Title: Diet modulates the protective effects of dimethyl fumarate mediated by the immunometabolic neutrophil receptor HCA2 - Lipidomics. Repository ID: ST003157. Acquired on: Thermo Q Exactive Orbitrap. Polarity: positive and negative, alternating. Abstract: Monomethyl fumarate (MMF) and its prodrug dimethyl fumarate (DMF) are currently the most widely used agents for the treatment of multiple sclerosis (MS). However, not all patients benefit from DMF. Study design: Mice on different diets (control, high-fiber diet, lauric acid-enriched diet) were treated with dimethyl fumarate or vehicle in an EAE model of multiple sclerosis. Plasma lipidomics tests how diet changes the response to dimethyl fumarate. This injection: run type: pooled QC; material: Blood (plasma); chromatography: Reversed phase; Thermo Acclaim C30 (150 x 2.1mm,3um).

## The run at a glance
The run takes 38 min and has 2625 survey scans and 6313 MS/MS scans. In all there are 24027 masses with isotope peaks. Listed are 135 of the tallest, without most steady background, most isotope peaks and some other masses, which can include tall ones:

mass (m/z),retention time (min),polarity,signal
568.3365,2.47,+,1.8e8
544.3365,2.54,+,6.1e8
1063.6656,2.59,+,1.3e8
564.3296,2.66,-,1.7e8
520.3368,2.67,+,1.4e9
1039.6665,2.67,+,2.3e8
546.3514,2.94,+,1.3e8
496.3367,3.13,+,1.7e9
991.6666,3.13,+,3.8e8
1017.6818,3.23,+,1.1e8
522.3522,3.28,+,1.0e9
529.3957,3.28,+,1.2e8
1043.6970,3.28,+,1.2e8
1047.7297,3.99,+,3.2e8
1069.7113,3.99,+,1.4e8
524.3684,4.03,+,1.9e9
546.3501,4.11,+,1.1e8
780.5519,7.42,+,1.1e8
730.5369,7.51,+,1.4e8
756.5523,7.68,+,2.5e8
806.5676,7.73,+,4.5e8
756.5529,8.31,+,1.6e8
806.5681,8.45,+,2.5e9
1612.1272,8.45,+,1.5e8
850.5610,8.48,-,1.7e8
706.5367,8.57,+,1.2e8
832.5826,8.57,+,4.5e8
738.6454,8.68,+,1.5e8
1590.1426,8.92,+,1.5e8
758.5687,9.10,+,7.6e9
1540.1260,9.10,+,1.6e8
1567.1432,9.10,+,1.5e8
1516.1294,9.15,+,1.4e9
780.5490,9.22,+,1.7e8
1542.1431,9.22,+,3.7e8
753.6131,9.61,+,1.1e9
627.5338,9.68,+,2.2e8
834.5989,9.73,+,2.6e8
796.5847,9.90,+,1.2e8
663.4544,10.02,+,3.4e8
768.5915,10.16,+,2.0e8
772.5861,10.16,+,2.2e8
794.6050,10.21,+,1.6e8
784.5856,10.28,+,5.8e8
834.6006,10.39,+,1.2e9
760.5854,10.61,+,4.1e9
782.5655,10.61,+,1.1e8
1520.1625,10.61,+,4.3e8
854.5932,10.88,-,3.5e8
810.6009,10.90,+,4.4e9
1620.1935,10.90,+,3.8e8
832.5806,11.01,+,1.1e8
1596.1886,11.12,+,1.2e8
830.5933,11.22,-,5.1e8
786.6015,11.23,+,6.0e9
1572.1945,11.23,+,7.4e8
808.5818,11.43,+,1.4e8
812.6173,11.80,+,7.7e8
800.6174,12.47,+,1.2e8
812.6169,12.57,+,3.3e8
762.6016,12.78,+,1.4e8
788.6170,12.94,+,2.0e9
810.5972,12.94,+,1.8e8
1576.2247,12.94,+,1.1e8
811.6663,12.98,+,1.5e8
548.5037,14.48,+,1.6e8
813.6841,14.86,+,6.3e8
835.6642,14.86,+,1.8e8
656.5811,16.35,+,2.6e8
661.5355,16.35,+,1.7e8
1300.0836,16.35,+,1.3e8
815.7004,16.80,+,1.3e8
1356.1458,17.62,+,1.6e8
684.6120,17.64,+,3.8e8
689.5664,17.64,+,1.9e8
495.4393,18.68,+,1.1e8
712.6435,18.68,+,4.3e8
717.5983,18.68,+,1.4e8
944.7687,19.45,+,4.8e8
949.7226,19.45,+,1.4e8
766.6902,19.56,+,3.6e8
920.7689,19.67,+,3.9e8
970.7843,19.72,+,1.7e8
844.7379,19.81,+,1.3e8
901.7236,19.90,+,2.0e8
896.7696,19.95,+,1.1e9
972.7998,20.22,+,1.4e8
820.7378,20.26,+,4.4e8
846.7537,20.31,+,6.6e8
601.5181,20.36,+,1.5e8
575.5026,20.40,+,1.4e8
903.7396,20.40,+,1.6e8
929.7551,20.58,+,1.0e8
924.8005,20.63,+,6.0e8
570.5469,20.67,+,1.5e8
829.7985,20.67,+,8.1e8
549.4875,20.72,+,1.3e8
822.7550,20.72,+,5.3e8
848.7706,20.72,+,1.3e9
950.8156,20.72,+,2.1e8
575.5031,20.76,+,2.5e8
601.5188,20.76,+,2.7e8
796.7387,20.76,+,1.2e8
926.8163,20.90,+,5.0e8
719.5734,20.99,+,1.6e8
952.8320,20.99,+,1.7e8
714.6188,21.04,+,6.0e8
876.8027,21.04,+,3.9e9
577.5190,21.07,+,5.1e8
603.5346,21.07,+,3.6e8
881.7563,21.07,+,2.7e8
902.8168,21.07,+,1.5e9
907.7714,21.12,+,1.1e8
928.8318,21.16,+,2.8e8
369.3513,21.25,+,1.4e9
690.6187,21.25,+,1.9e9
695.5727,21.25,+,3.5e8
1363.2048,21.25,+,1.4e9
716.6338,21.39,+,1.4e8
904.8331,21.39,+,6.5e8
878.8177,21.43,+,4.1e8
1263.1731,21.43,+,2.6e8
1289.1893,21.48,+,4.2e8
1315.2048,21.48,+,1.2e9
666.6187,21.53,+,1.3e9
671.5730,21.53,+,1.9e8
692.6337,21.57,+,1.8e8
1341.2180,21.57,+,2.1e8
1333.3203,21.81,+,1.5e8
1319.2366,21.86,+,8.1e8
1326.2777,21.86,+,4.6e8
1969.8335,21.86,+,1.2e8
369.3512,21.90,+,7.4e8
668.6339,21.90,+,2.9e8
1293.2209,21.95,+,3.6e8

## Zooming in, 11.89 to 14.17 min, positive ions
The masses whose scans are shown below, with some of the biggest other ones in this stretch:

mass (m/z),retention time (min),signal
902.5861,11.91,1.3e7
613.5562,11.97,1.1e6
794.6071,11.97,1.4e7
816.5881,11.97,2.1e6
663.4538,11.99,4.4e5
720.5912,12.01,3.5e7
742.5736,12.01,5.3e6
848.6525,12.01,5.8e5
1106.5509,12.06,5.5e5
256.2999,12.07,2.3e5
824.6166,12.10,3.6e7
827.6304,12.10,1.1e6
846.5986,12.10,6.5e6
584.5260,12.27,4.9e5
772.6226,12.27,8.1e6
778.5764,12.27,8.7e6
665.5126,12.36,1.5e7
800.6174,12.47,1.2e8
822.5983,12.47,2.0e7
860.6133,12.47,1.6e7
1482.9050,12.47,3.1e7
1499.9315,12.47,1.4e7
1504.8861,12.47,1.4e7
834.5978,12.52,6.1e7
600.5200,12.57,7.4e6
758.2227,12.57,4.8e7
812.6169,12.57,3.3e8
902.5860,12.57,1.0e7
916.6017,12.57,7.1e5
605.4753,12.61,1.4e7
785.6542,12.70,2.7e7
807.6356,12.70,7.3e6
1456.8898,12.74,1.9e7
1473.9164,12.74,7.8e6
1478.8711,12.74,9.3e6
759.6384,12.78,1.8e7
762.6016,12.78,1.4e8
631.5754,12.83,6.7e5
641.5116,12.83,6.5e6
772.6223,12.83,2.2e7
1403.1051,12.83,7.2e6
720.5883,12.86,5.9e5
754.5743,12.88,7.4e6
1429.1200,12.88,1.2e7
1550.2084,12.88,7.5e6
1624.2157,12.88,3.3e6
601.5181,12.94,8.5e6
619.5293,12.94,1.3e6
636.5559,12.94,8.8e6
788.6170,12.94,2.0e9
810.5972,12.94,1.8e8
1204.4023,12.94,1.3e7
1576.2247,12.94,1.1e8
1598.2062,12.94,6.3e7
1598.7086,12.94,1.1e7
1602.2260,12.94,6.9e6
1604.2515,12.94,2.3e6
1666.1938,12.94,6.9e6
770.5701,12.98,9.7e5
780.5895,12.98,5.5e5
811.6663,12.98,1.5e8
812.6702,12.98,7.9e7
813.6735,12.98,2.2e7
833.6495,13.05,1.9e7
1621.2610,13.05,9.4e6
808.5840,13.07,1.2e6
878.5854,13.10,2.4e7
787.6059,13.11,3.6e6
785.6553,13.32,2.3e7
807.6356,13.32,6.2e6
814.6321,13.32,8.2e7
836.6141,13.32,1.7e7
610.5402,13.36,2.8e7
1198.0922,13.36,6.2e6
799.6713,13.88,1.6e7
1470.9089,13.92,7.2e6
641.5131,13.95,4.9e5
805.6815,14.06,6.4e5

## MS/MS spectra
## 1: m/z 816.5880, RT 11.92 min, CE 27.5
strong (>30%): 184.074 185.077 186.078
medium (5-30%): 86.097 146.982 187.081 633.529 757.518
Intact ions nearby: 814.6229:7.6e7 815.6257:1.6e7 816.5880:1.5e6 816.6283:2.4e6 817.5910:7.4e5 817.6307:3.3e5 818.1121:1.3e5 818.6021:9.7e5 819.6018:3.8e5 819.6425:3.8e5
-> Ion formula probably C46H84NNaO7P+. (p = 0.57) Class: Glycerophospholipids. The spectrum may be mixed.
Assigned peaks: 86.097 C5H12N+; 146.982 C2H5NaO4P+; 757.518 C43H75NaO7P+ loss of C3H9N

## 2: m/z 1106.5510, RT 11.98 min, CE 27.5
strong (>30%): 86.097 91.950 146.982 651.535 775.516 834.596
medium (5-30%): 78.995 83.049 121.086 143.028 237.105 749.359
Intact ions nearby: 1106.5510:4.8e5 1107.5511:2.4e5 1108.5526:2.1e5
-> By mass alone: 121.086 C5H13O3+, 86.097 C5H12N+. Possible markers: 86.097 (leucine or isoleucine immonium).

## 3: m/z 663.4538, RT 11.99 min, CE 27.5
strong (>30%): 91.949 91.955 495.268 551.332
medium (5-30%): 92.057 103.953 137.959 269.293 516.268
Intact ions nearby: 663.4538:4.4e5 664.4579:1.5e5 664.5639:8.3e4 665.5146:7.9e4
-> The ion is C42H64O4P+. A better scan would help confirm this. Much of the strong signal is not assigned to this ion.

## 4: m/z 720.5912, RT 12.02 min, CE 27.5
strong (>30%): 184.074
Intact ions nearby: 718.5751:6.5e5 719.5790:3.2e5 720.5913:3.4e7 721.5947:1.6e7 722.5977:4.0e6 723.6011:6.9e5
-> Probably PC O-32:0, C40H82NO7P, as [M+H]+. (p = 0.72).
Assigned peaks: 184.074 C5H15NO4P+

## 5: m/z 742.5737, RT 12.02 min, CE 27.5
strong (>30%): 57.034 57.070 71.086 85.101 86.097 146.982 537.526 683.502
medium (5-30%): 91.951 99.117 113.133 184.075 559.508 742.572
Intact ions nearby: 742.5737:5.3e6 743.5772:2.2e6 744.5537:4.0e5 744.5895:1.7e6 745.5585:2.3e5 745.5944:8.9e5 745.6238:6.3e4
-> Elutes with scan 4, and the two masses fit one molecule, C40H82NO7P, as [M+H]+ there and [M+Na]+ here. The ion is then C40H82NNaO7P+.
Assigned peaks: 57.034 C3H5O+; 57.070 C4H9+; 71.086 C5H11+; 85.101 C6H13+; 86.097 C5H12N+; 99.117 C7H15+; 113.133 C8H17+; 146.982 C2H5NaO4P+; 537.526 C35H69O3+; 683.502 C37H73NaO7P+ loss of C3H9N; 742.572 precursor

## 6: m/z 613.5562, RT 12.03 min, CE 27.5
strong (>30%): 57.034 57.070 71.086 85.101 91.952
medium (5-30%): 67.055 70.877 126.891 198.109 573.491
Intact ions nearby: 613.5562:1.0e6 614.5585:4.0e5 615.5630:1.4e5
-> Candidate ion formulas, none certain: C41H73O3+, score 0.81. If right, neutral C41H72O3, [M+H]+. If C41H73O3+: fragments: 85.101 C6H13+, 71.086 C5H11+, 67.055 C5H7+, 57.070 C4H9+, 57.034 C3H5O+.

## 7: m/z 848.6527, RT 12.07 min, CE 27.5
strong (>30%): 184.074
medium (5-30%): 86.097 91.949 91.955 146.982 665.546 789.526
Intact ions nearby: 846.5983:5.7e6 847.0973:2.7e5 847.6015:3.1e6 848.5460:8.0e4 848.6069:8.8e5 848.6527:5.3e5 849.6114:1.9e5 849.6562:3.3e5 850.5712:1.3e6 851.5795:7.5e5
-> Likely formula C50H90NO7P ([M+H]+, ion C50H91NO7P+). A better scan would help confirm this. (p = 0.80) The spectrum may be mixed.
Assigned peaks: 86.097 C5H12N+; 184.074 C5H15NO4P+; 665.546 C37H78O7P+ loss of C13H13N

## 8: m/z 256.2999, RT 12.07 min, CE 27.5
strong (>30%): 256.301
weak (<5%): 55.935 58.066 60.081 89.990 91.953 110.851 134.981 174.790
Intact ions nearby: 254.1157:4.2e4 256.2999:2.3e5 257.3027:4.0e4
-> The ion is C17H38N+.

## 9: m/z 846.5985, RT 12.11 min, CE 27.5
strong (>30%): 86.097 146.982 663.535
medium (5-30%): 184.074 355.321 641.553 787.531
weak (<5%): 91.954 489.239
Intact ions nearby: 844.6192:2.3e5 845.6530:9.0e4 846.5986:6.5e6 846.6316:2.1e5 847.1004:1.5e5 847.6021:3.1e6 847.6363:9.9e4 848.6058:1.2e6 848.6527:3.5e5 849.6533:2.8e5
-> Ion formula probably C47H86NNaO8P+.
Assigned peaks: 86.097 C5H12N+; 146.982 C2H5NaO4P+; 355.321 C22H43O3+; 489.239 C25H39NaO6P+; 787.531 C44H77NaO8P+ loss of C3H9N

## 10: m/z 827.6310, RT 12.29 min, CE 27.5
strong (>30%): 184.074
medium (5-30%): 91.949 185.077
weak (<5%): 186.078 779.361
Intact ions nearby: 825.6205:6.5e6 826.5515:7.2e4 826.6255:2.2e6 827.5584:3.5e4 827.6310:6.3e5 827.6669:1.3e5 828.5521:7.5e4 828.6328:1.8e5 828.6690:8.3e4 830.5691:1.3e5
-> Ion formula probably C46H88N2O8P+. (p = 0.52).
Assigned peaks: 184.074 C5H15NO4P+

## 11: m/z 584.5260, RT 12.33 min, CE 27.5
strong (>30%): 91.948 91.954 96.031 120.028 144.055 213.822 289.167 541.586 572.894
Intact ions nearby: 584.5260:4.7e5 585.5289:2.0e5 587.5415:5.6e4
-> Likely inorganic or metal-containing ion. (p = 0.65)

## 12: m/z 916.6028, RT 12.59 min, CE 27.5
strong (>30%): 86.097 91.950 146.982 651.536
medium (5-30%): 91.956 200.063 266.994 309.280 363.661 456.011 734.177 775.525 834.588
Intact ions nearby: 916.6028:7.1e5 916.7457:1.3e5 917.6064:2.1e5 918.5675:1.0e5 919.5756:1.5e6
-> Ion formula probably C50H88NNaO10P+. Another ion of the same compound would help confirm this. (p = 0.66).
Assigned peaks: 86.097 C5H12N+; 146.982 C2H5NaO4P+

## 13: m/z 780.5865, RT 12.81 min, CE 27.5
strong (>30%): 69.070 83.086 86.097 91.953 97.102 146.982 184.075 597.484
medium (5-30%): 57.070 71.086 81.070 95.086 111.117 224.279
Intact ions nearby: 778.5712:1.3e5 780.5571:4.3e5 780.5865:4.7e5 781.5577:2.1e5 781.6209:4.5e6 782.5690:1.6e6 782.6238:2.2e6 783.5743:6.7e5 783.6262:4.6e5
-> Ion formula probably C45H83NO7P+. (p = 0.79). Class: Glycerophospholipids. A better scan would help confirm this.
Assigned peaks: 57.070 C4H9+; 69.070 C5H9+; 71.086 C5H11+; 81.070 C6H9+; 83.086 C6H11+; 86.097 C5H12N+; 95.086 C7H11+; 97.102 C7H13+; 111.117 C8H15+; 597.484 C32H70O7P+ loss of C13H13N

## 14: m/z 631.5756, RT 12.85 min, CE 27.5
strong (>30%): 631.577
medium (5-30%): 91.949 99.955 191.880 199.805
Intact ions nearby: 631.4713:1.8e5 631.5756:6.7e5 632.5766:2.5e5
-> Likely inorganic or metal-containing ion. (p = 0.65)

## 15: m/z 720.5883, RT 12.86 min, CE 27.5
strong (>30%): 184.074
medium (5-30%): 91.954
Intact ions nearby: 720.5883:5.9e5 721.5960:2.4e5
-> The ion is C40H83NO7P+. (p = 0.91). Class: Glycerophospholipids.
Assigned peaks: 184.074 C5H15NO4P+

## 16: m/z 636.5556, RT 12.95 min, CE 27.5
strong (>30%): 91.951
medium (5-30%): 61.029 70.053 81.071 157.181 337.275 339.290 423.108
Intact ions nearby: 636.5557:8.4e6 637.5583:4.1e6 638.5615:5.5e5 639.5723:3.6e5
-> Ion formula probably C39H74NO5+. Much of the strong signal is not assigned to this ion.

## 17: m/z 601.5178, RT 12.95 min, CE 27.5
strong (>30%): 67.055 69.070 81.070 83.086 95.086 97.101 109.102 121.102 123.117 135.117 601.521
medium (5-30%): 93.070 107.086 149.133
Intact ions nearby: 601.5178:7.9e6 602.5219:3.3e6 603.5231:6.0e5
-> Likely formula C39H70O5 ([M+H-H2O]+, ion C39H69O4+). (p = 0.90). Class: Glycerolipids.
Assigned peaks: 67.055 C5H7+; 69.070 C5H9+; 81.070 C6H9+; 83.086 C6H11+; 93.070 C7H9+; 95.086 C7H11+; 97.101 C7H13+; 107.086 C8H11+; 109.102 C8H13+; 121.102 C9H13+; 123.117 C9H15+; 135.117 C10H15+; 149.133 C11H17+; 601.521 precursor

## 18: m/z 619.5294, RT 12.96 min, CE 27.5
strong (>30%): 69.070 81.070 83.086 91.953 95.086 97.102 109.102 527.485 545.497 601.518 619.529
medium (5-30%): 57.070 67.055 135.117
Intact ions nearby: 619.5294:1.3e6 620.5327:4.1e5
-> Ion formula probably C39H71O5+. (p = 0.59).
Assigned peaks: 57.070 C4H9+; 67.055 C5H7+; 69.070 C5H9+; 81.070 C6H9+; 83.086 C6H11+; 95.086 C7H11+; 97.102 C7H13+; 109.102 C8H13+; 135.117 C10H15+; 527.485 C36H63O2+ loss of C3H8O3; 545.497 C36H65O3+ loss of C3H6O2; 601.518 C39H69O4+ loss of H2O; 619.529 precursor

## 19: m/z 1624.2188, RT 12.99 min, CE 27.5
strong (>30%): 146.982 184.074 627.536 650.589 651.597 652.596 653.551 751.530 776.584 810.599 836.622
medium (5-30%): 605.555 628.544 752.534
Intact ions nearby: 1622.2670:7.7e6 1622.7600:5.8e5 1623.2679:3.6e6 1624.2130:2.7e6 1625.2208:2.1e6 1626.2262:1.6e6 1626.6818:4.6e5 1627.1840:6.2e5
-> Ion formula probably C92H173N2O16P2+. Another ion of the same compound would help confirm this. Much of the strong signal is not assigned to this ion.

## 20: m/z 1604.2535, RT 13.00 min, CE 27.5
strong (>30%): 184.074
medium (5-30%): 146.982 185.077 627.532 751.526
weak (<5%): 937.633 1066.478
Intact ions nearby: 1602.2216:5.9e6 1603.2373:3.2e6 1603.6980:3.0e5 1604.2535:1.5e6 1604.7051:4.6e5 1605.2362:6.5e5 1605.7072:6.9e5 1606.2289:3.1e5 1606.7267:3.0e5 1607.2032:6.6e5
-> [2M+H]+ of PC 37:1, C45H88NO8P. Another ion of the same compound would help confirm this. (p = 0.91).
Assigned peaks: 184.074 C5H15NO4P+

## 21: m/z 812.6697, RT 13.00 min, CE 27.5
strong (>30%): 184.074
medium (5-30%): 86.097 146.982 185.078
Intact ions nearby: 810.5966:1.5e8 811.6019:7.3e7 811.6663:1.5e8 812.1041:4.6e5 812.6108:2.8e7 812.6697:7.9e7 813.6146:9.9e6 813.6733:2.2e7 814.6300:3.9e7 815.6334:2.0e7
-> Probably SM 42:3;O2, C47H91N2O6P, as [M+H]+. What was isolated is the M+1 isotope of that ion. (p = 0.89)

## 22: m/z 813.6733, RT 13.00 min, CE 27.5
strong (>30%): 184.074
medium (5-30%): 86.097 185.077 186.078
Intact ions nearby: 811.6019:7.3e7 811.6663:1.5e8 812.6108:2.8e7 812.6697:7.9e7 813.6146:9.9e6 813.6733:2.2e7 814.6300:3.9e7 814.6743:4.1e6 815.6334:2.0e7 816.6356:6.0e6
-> Tentatively the lipid SM 42:3;O2 (C47H91N2O6P, [M+H]+). What was isolated is the M+2 isotope of that ion. (p = 0.70)

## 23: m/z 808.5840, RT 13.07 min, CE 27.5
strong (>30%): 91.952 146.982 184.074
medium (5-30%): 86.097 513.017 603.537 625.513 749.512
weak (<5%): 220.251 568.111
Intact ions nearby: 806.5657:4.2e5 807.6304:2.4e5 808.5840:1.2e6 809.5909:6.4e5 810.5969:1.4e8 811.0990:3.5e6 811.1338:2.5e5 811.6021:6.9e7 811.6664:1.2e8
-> Ion formula probably C44H84NNaO8P+. A better scan would help confirm this. (p = 0.74).
Assigned peaks: 86.097 C5H12N+; 146.982 C2H5NaO4P+; 749.512 C41H75NaO8P+ loss of C3H9N

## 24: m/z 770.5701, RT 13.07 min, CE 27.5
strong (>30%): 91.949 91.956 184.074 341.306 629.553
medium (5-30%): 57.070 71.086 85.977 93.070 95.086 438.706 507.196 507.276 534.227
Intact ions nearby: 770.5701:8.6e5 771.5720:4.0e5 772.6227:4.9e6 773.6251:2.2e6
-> The ion is C43H81NO8P+. (p = 1.00). Class: Glycerophospholipids.
Assigned peaks: 57.070 C4H9+; 71.086 C5H11+; 93.070 C7H9+; 95.086 C7H11+; 184.074 C5H15NO4P+; 341.306 C21H41O3+; 629.553 C41H73O4+ loss of C2H8NO4P

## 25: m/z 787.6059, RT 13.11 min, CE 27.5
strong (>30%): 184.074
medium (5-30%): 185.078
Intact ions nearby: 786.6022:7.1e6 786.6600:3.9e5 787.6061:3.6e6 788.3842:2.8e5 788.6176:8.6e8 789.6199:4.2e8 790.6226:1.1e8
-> The ion is C44H85NO8P+. (p = 0.98) Class: Glycerophospholipids. What was isolated is the M+1 isotope of that ion.

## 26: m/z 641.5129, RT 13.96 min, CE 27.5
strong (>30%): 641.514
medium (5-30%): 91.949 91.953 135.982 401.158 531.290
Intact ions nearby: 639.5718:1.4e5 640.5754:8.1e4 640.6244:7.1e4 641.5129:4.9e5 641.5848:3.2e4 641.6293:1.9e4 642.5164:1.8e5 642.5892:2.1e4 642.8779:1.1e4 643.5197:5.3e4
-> Likely inorganic or metal-containing ion. (p = 0.65)

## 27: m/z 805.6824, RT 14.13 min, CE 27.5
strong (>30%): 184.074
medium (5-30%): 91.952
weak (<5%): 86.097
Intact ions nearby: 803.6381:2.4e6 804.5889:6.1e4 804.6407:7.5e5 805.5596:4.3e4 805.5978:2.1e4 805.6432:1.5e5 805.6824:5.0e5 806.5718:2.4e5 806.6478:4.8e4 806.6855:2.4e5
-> Ion formula probably C45H94N2O7P+. (p = 0.74).
Assigned peaks: 86.097 C5H12N+; 184.074 C5H15NO4P+

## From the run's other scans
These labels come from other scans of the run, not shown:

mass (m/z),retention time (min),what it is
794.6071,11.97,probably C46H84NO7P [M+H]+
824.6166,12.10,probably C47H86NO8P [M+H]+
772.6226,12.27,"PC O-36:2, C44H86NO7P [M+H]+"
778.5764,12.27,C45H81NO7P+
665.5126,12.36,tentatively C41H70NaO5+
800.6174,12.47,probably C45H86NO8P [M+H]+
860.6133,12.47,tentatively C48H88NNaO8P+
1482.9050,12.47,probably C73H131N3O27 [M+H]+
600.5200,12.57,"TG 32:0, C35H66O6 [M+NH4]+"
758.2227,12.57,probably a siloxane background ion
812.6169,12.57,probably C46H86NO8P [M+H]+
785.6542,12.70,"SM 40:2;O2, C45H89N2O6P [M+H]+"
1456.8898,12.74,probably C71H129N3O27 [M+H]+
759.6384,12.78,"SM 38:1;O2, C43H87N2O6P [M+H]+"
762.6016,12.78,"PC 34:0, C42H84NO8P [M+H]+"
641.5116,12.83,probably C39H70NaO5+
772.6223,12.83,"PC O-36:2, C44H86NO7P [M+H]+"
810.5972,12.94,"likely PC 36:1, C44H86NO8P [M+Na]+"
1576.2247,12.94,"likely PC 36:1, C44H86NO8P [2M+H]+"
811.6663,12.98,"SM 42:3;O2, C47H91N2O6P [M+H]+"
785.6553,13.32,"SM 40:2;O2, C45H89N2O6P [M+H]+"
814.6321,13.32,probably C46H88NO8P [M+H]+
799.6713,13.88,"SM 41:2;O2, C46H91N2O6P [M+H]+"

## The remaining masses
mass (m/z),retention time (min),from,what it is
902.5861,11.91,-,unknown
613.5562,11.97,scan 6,unknown
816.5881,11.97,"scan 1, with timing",probably [M+Na]+ of the molecule that gives 794.6071 (C46H84NO7P)
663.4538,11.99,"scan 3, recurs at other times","probably C42H64O4P+ (the spectrum may be mixed) (perhaps background, or a peak's tail)"
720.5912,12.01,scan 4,"likely PC O-32:0, C40H82NO7P [M+H]+"
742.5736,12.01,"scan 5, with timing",probably [M+Na]+ of the molecule that gives 720.5912 (likely PC O-32:0)
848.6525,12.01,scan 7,probably C50H90NO7P [M+H]+ (the spectrum may be mixed)
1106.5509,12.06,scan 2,unknown
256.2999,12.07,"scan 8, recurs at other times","probably C17H38N+ (perhaps background, or a peak's tail)"
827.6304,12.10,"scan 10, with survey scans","probably an isotope peak of 824.6166, and not the ion that its scan alone suggests"
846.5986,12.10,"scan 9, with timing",probably [M+Na]+ of the molecule that gives 824.6166 (C47H86NO8P)
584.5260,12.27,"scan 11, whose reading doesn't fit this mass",unknown
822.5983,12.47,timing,probably [M+Na]+ of the molecule that gives 800.6174 (C45H86NO8P)
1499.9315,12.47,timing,probably [M+NH4]+ of the molecule that gives 1482.9050 (C73H131N3O27)
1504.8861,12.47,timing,probably [M+Na]+ of the molecule that gives 1482.9050 (C73H131N3O27)
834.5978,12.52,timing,probably [M+Na]+ of the molecule that gives 812.6169 (C46H86NO8P)
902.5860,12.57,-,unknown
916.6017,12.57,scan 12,tentatively C50H88NNaO10P+
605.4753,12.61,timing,probably [M+Na]+ of the molecule that gives 600.5200 (TG 32:0)
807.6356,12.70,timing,probably [M+Na]+ of the molecule that gives 785.6542 (SM 40:2;O2)
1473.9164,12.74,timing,probably [M+NH4]+ of the molecule that gives 1456.8898 (C71H129N3O27)
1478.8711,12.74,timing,probably [M+Na]+ of the molecule that gives 1456.8898 (C71H129N3O27)
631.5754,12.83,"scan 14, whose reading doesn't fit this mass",unknown
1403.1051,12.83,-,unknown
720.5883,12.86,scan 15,C40H83NO7P+
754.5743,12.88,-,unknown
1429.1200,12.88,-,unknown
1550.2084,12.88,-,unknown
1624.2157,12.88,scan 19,tentatively C92H173N2O16P2+ (the spectrum may be mixed)
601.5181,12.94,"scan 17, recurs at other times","probably C39H70O5 [M+H-H2O]+ (perhaps background, or a peak's tail)"
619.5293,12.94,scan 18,tentatively C39H71O5+
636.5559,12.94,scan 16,tentatively C39H74NO5+ (the spectrum may be mixed)
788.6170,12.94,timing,probably [M+H]+ of the molecule that gives 810.5972 (likely PC 36:1)
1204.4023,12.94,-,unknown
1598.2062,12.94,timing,probably [2M+Na]+ of the molecule that gives 810.5972 (likely PC 36:1)
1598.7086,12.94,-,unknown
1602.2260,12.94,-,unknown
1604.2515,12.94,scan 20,"likely PC 37:1, C45H88NO8P [2M+H]+"
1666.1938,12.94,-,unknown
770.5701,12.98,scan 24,C43H81NO8P+
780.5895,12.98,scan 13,tentatively C45H83NO7P+
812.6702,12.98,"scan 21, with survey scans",probably an isotope peak of 811.6663
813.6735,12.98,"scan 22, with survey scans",probably an isotope peak of 811.6663
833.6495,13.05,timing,probably [M+Na]+ of the molecule that gives 811.6663 (SM 42:3;O2)
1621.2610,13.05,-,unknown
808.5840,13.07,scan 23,tentatively C44H84NNaO8P+
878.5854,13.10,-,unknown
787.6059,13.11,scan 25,perhaps an isotope peak of C44H85NO8P+
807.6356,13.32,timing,probably [M+Na]+ of the molecule that gives 785.6553 (SM 40:2;O2)
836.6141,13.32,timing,probably [M+Na]+ of the molecule that gives 814.6321 (C46H88NO8P)
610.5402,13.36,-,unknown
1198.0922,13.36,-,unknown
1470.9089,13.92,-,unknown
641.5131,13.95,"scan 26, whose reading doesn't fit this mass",unknown
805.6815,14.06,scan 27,tentatively C45H94N2O7P+

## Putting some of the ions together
- At 11.97 min, 2 masses probably come from one molecule, C46H84NO7P: 794.6071 [M+H]+ and 816.5881 [M+Na]+.
- At 12.01 min, 2 masses probably come from one molecule, likely PC O-32:0 (C40H82NO7P): 720.5912 [M+H]+ and 742.5736 [M+Na]+.
- At 12.10 min, 2 masses probably come from one molecule, C47H86NO8P: 824.6166 [M+H]+ and 846.5986 [M+Na]+.
- At 12.47 min, 2 masses probably come from one molecule, C45H86NO8P: 800.6174 [M+H]+ and 822.5983 [M+Na]+.
- At 12.47 min, 3 masses probably come from one molecule, C73H131N3O27: 1482.9050 [M+H]+, 1504.8861 [M+Na]+ and 1499.9315 [M+NH4]+.
- At 12.57 min, 2 masses probably come from one molecule, TG 32:0 (C35H66O6): 600.5200 [M+NH4]+ and 605.4753 [M+Na]+.
- At 12.57 min, 2 masses probably come from one molecule, C46H86NO8P: 812.6169 [M+H]+ and 834.5978 [M+Na]+.
- At 12.70 min, 2 masses probably come from one molecule, SM 40:2;O2 (C45H89N2O6P): 785.6542 [M+H]+ and 807.6356 [M+Na]+.
- At 12.74 min, 3 masses probably come from one molecule, C71H129N3O27: 1456.8898 [M+H]+, 1478.8711 [M+Na]+ and 1473.9164 [M+NH4]+.
- At 12.94 min, 3 masses probably come from one molecule, likely PC 36:1 (C44H86NO8P): 810.5972 [M+Na]+, 788.6170 [M+H]+ and 1598.2062 [2M+Na]+.
- At 12.98 min, 2 masses probably come from one molecule, SM 42:3;O2 (C47H91N2O6P): 811.6663 [M+H]+ and 833.6495 [M+Na]+.
- At 13.32 min, 2 masses probably come from one molecule, SM 40:2;O2 (C45H89N2O6P): 785.6553 [M+H]+ and 807.6356 [M+Na]+.
- At 13.32 min, 2 masses probably come from one molecule, C46H88NO8P: 814.6321 [M+H]+ and 836.6141 [M+Na]+.